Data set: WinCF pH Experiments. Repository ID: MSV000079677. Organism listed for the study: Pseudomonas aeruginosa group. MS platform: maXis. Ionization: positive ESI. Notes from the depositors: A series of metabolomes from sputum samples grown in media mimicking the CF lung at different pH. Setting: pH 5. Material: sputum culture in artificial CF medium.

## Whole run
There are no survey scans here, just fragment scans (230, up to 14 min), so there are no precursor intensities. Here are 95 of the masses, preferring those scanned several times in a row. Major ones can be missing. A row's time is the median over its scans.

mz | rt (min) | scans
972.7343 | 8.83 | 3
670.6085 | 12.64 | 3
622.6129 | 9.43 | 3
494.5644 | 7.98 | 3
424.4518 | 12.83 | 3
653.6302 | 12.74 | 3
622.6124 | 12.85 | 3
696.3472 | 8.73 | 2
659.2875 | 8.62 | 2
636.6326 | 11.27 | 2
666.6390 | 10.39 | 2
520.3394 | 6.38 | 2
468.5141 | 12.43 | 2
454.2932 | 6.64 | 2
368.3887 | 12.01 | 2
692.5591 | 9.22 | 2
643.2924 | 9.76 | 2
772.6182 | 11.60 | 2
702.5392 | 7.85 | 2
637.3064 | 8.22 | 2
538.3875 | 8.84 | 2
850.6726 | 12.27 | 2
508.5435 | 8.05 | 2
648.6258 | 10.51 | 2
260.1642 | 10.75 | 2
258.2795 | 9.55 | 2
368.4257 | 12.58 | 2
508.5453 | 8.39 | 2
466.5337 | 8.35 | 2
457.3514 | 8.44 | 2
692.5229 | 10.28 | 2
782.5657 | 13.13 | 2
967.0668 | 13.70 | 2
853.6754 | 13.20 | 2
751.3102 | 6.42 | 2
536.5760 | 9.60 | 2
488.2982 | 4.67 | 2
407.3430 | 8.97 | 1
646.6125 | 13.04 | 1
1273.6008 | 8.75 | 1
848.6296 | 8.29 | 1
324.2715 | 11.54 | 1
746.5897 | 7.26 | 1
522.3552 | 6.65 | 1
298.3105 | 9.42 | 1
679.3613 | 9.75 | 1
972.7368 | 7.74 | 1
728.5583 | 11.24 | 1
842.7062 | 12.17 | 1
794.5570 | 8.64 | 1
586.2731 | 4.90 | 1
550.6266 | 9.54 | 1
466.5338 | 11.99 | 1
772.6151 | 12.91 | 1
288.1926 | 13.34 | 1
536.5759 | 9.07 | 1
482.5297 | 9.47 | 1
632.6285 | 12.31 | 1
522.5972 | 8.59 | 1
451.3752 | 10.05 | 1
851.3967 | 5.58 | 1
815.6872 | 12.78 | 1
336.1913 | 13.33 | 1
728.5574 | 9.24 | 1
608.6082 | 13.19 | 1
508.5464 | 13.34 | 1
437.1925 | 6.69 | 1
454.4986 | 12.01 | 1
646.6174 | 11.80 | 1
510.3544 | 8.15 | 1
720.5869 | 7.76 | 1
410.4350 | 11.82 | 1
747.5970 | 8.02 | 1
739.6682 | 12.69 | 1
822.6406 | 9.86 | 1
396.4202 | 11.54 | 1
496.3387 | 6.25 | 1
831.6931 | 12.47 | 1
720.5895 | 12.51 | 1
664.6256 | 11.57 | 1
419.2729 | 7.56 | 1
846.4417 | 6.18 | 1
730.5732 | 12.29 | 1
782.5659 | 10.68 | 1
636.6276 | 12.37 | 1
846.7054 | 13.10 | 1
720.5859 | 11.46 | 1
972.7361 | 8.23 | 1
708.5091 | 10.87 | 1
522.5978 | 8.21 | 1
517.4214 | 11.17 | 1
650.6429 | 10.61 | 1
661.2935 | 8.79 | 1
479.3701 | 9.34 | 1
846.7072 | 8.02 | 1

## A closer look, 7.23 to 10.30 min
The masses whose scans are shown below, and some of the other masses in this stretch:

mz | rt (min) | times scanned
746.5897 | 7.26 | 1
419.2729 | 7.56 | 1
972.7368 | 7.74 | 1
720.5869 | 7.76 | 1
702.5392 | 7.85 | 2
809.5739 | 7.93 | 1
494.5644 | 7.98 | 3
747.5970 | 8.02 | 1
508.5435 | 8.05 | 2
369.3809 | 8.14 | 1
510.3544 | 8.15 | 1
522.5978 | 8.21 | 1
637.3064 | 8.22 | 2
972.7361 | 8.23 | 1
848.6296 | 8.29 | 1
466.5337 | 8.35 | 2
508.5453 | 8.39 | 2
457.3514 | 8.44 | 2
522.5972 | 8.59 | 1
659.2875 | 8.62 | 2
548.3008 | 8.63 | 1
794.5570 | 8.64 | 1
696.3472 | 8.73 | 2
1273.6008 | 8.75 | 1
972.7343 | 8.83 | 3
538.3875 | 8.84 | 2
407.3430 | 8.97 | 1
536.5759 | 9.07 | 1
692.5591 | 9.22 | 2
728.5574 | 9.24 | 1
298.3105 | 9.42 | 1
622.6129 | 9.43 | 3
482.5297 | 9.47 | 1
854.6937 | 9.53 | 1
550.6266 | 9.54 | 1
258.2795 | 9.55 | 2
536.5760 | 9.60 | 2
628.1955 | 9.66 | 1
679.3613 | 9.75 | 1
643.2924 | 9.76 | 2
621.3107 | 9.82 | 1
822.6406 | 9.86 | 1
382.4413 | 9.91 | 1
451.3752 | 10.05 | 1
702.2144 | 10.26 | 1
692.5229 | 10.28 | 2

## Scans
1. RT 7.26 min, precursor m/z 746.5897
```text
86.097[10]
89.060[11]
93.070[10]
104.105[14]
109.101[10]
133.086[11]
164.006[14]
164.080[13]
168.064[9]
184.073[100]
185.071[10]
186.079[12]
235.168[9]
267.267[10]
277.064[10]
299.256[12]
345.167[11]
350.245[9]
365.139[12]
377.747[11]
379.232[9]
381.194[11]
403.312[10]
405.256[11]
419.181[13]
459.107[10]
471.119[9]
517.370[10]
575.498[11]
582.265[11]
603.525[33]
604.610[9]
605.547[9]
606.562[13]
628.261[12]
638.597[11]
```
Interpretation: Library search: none. No formula scored well. By mass alone: 109.101 C8H13+, 93.070 C7H9+, 89.060 C4H9O2+, 86.097 C5H12N+.

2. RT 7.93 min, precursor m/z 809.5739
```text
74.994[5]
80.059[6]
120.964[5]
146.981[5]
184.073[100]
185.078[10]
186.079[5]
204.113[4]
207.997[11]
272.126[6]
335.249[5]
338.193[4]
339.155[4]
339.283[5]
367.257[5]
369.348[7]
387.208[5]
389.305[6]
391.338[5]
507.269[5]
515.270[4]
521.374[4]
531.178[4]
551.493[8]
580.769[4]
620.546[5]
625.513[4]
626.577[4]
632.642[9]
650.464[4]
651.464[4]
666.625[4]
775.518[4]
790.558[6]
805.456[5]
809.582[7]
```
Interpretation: Tentative composition C42H83NO11P+. The selected precursor is its M+1 isotope peak.

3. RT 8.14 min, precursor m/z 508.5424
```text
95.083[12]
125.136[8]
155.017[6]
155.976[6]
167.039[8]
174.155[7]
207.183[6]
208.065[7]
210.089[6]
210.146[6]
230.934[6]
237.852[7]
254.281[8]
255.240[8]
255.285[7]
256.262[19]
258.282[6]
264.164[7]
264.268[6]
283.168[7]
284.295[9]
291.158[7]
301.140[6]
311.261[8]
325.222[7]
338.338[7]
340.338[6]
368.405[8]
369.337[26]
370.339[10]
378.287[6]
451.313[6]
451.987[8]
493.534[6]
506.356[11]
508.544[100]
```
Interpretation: Tentative composition C34H70NO+. A better scan would help confirm this.

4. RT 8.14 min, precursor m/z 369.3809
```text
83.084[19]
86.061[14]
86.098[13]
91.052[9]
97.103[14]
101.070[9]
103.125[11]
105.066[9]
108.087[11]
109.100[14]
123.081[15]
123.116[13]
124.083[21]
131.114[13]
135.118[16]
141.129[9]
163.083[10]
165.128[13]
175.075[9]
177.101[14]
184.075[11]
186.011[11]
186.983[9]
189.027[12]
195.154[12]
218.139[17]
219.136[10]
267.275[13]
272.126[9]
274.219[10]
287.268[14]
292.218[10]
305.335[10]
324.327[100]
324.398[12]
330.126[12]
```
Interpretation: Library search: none. No formula scored well. By mass alone: 165.128 C11H17O+, 123.116 C9H15+, 123.081 C8H11O+, 101.070 C4H9N2O+.

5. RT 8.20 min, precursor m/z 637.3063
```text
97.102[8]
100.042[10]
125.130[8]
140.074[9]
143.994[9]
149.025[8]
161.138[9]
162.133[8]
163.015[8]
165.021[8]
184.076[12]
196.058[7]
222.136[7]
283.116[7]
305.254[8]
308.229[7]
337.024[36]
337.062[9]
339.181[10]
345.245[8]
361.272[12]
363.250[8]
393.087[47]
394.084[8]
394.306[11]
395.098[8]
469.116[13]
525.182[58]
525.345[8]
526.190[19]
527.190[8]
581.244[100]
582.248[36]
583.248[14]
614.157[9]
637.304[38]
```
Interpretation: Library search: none. No formula scored well. Neutral losses: C4H8 to 581.244. By mass alone: 97.102 C7H13+.

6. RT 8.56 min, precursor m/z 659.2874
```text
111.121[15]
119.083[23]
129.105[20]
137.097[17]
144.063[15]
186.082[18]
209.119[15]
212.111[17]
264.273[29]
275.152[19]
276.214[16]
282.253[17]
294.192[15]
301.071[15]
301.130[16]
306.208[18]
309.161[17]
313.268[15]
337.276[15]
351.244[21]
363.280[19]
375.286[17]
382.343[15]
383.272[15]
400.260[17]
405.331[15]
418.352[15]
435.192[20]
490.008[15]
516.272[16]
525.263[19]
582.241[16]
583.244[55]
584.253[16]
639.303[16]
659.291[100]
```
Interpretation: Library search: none. No formula scored well. Neutral losses: C2H5NO2 to 584.253. By mass alone: 137.097 C9H13O+.

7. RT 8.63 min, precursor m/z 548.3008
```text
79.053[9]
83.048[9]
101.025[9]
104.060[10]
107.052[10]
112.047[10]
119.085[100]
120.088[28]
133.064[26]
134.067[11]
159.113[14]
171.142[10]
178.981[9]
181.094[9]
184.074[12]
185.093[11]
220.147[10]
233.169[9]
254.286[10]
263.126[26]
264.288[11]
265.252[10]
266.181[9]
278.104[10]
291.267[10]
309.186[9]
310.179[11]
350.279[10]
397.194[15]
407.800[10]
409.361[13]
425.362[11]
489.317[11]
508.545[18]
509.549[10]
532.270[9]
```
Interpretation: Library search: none. No formula scored well. By mass alone: 119.085 C9H11+, 79.053 C6H7+.

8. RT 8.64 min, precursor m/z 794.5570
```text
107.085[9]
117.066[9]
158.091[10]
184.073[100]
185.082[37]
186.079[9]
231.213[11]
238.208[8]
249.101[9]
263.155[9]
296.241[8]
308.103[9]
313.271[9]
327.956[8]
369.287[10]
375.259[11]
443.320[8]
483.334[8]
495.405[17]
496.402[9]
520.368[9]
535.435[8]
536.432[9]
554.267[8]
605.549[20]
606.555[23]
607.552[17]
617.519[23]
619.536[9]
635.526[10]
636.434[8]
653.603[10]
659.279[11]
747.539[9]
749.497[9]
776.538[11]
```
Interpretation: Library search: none. No formula scored well. By mass alone: 117.066 C4H9N2O2+, 107.085 C8H11+.

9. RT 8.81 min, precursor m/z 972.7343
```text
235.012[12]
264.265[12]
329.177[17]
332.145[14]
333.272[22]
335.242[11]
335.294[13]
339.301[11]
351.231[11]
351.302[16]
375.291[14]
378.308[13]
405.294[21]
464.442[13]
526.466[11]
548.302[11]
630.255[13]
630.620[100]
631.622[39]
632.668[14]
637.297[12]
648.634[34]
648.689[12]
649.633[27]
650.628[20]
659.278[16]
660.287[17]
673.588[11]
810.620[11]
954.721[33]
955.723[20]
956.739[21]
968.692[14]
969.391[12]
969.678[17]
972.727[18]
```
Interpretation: Probably Hex2Cer 42:2;O2, C54H101NO13, as [M+H]+.
Assigned peaks:
- 329.177 C23H23NO+•
- 332.145 C25H18N+
- 335.242 C17H35O6+
- 335.294 C22H39O2+
- 351.231 C24H31O2+
- 351.302 C26H39+
- 375.291 C27H37N+•
- 548.302 C26H46NO11+
- 630.620 C42H80NO2+
- 632.668 C43H86NO+
- 810.620 C47H86O10+•
- 954.721 C54H100NO12+
- 972.727 precursor

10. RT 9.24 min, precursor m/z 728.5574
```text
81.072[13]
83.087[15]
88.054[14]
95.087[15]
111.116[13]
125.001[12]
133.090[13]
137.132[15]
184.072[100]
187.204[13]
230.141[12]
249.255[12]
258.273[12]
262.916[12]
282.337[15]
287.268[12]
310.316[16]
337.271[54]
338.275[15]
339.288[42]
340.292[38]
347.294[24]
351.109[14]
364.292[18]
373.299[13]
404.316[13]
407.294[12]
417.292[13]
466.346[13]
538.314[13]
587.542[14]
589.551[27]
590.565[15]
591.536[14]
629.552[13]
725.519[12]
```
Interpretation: Ion formula C41H79NO7P+; adduct and structure open. A better scan would help confirm this.

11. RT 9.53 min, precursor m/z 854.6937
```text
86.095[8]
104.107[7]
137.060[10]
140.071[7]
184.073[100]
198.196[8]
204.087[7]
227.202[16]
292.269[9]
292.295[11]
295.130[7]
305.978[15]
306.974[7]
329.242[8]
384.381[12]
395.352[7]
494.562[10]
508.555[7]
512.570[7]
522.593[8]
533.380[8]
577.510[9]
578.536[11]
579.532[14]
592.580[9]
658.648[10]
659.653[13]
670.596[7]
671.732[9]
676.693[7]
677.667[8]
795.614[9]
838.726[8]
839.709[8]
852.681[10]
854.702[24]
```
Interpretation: Tentative composition C50H97NO7P+. A better scan would help confirm this.
Assigned peaks:
- 104.107 C5H14NO+
- 137.060 C8H9O2+
- 140.071 C7H10NO2+
- 184.073 C5H15NO4P+
- 227.202 C14H27O2+
- 295.130 C12H24O6P+
- 384.381 C24H50NO2+
- 395.352 C25H47O3+
- 579.532 C37H71O4+
- 658.648 C44H84NO2+
- 676.693 C45H90NO2+
- 854.702 precursor

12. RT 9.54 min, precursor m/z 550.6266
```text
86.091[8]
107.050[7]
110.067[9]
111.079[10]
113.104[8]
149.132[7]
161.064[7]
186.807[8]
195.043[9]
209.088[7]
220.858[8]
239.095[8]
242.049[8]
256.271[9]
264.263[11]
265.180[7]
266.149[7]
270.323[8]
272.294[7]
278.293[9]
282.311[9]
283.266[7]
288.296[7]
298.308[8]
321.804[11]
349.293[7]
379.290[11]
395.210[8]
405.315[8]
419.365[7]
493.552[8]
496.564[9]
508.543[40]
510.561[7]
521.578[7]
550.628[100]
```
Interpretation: Tentative composition C38H80N+. A better scan would help confirm this.

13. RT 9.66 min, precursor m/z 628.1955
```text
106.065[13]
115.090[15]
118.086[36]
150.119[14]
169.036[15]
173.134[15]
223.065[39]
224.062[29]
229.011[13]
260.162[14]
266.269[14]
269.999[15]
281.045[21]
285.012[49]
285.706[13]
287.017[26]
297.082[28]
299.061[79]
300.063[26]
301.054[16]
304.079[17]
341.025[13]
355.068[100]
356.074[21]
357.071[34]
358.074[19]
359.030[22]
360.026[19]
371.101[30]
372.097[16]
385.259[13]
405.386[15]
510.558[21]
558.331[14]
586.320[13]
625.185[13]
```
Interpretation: Reads as siloxane background ion. A better scan would help confirm this.

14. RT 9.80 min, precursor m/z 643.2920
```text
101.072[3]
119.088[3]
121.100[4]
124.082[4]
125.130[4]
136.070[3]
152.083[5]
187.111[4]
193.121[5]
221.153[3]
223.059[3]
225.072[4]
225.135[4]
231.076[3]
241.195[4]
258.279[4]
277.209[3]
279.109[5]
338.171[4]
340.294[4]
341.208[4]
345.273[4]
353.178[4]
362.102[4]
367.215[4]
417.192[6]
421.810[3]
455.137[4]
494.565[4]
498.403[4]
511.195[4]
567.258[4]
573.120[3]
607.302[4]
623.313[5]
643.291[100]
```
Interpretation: Tentative composition C33H50NaO7P2+. This ion alone may not settle the call.

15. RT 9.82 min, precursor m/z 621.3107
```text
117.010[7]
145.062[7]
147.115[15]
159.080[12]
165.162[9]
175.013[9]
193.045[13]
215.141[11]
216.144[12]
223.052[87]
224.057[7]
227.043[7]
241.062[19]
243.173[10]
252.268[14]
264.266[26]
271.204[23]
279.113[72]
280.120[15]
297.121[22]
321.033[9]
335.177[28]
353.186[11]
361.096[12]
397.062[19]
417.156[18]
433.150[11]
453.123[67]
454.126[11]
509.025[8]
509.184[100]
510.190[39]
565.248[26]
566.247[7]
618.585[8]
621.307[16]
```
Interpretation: Tentatively CC(C)(C)c1ccc(OP2OCC3(CO2)COP(=O)(Oc2ccc(C(C)(C)C)cc2C(C)(C)C)OC3)c(C(C)(C)C)c1 or a related isomer (C33H50O7P2, [M+H]+).
Ranked candidates for C33H50O7P2 [M+H]+:
- CC(C)(C)c1ccc(OP2OCC3(CO2)COP(=O)(Oc2ccc(C(C)(C)C)cc2C(C)(C)C)OC3)c(C(C)(C)C)c1 (0.35)
- not listed (0.65)
Assigned peaks:
- 159.080 C11H11O+
- 223.052 C11H12O3P+
- 241.062 C11H14O4P+
- 243.173 C17H23O+
- 271.204 C19H27O+
- 280.120 C15H21O3P+•
- 335.177 C19H28O3P+
- 353.186 C19H30O4P+
- 361.096 C15H23O6P2+
- 397.062 C17H19O7P2+
- 417.156 C19H31O6P2+
- 453.123 C21H27O7P2+
- 509.184 C25H35O7P2+
- 565.248 C29H43O7P2+
- 621.307 precursor

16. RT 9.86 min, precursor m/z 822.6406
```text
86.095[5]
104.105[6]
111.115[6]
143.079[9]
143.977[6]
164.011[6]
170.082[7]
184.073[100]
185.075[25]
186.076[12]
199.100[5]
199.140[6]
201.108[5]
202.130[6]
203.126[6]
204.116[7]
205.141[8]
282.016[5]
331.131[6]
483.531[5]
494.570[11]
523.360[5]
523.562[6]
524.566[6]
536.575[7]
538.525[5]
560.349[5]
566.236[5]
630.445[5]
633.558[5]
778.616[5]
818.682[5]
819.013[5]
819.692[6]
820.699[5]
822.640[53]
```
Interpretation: Probably PC O-40:5, C48H88NO7P, as [M+H]+.
Assigned peaks:
- 164.011 C4H7NO4P+
- 184.073 C5H15NO4P+
- 536.575 C36H74NO+
- 630.445 C34H65NO7P+
- 633.558 C37H78O5P+
- 822.640 precursor

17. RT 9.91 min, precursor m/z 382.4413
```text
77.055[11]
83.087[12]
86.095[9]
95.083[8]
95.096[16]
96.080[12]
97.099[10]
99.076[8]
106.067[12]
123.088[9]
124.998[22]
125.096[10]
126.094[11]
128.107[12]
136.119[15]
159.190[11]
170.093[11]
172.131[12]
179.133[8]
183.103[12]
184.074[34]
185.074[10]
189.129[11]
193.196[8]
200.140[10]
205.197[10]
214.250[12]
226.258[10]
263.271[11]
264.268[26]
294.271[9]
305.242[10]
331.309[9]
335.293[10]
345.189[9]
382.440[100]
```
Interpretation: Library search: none. No formula scored well. By mass alone: 125.096 C8H13O+.

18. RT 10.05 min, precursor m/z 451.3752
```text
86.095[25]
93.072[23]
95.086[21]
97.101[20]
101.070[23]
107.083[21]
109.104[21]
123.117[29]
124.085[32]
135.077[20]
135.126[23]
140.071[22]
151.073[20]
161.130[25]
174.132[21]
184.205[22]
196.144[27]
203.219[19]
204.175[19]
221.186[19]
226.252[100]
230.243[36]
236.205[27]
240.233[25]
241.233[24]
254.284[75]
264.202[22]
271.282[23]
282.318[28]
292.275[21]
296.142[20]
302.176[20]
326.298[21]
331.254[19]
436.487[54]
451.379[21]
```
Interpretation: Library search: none. No formula scored well. By mass alone: 140.071 C7H10NO2+, 123.117 C9H15+, 101.070 C4H9N2O+, 97.101 C7H13+, 95.086 C7H11+.

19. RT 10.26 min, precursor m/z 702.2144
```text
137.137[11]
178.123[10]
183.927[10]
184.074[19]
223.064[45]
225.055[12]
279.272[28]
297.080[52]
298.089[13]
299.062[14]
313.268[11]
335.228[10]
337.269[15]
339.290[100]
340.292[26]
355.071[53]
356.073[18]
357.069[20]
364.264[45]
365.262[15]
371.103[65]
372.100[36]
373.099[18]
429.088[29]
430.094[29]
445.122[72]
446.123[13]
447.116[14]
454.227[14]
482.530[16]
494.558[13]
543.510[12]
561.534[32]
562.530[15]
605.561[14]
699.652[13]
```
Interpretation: Reads as siloxane background ion. A better scan would help confirm this.

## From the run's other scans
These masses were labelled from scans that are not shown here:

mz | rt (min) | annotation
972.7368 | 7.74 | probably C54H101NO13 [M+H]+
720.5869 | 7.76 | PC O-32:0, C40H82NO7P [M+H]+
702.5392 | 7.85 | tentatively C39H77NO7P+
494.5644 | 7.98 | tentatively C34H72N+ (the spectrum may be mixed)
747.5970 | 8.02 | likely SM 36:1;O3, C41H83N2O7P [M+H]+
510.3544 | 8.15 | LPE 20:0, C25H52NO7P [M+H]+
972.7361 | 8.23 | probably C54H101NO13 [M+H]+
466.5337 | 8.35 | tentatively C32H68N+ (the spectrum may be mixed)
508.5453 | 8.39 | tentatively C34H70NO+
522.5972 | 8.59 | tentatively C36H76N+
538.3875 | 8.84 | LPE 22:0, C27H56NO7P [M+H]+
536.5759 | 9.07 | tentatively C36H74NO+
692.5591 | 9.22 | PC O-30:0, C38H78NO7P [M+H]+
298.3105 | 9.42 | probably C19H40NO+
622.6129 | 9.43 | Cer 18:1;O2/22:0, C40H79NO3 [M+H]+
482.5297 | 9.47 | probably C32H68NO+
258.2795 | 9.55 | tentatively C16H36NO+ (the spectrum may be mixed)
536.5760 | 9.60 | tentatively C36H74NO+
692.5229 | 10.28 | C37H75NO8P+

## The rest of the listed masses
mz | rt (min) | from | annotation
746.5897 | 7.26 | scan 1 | unassigned
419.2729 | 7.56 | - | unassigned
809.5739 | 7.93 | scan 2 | perhaps an isotope peak of C42H83NO11P+
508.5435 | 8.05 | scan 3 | tentatively C34H70NO+
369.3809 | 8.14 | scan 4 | unassigned
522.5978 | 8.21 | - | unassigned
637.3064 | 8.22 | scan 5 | unassigned
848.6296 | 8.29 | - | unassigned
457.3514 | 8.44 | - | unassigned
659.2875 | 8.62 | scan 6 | unassigned
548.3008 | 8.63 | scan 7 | unassigned
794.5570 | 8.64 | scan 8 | unassigned
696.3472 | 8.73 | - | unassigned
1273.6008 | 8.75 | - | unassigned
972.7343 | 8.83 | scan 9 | likely Hex2Cer 42:2;O2, C54H101NO13 [M+H]+
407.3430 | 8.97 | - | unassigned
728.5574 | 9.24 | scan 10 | probably C41H79NO7P+
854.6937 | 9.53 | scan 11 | tentatively C50H97NO7P+
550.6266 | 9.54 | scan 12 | tentatively C38H80N+
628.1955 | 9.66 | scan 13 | probably a siloxane background ion
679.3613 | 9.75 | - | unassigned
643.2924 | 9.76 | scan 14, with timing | probably [M+Na]+ of the molecule that gives 621.3107 (C33H50O7P2), usually a lab contaminant
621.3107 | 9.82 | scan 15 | tentatively CC(C)(C)c1ccc(OP2OCC3(CO2)COP(=O)(Oc2ccc(C(C)(C)C)cc2C(C)(C)C)OC3)c(C(C)(C)C)c1 or an isomer, C33H50O7P2 [M+H]+, usually a lab contaminant
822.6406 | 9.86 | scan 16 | likely PC O-40:5, C48H88NO7P [M+H]+
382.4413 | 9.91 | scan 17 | unassigned
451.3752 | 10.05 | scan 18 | unassigned
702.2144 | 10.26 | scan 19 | probably a siloxane background ion

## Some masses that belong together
- At 9.82 min, 2 masses probably come from one molecule, tentatively CC(C)(C)c1ccc(OP2OCC3(CO2)COP(=O)(Oc2ccc(C(C)(C)C)cc2C(C)(C)C)OC3)c(C(C)(C)C)c1 or an isomer (C33H50O7P2), usually a lab contaminant: 621.3107 [M+H]+ and 643.2924 [M+Na]+.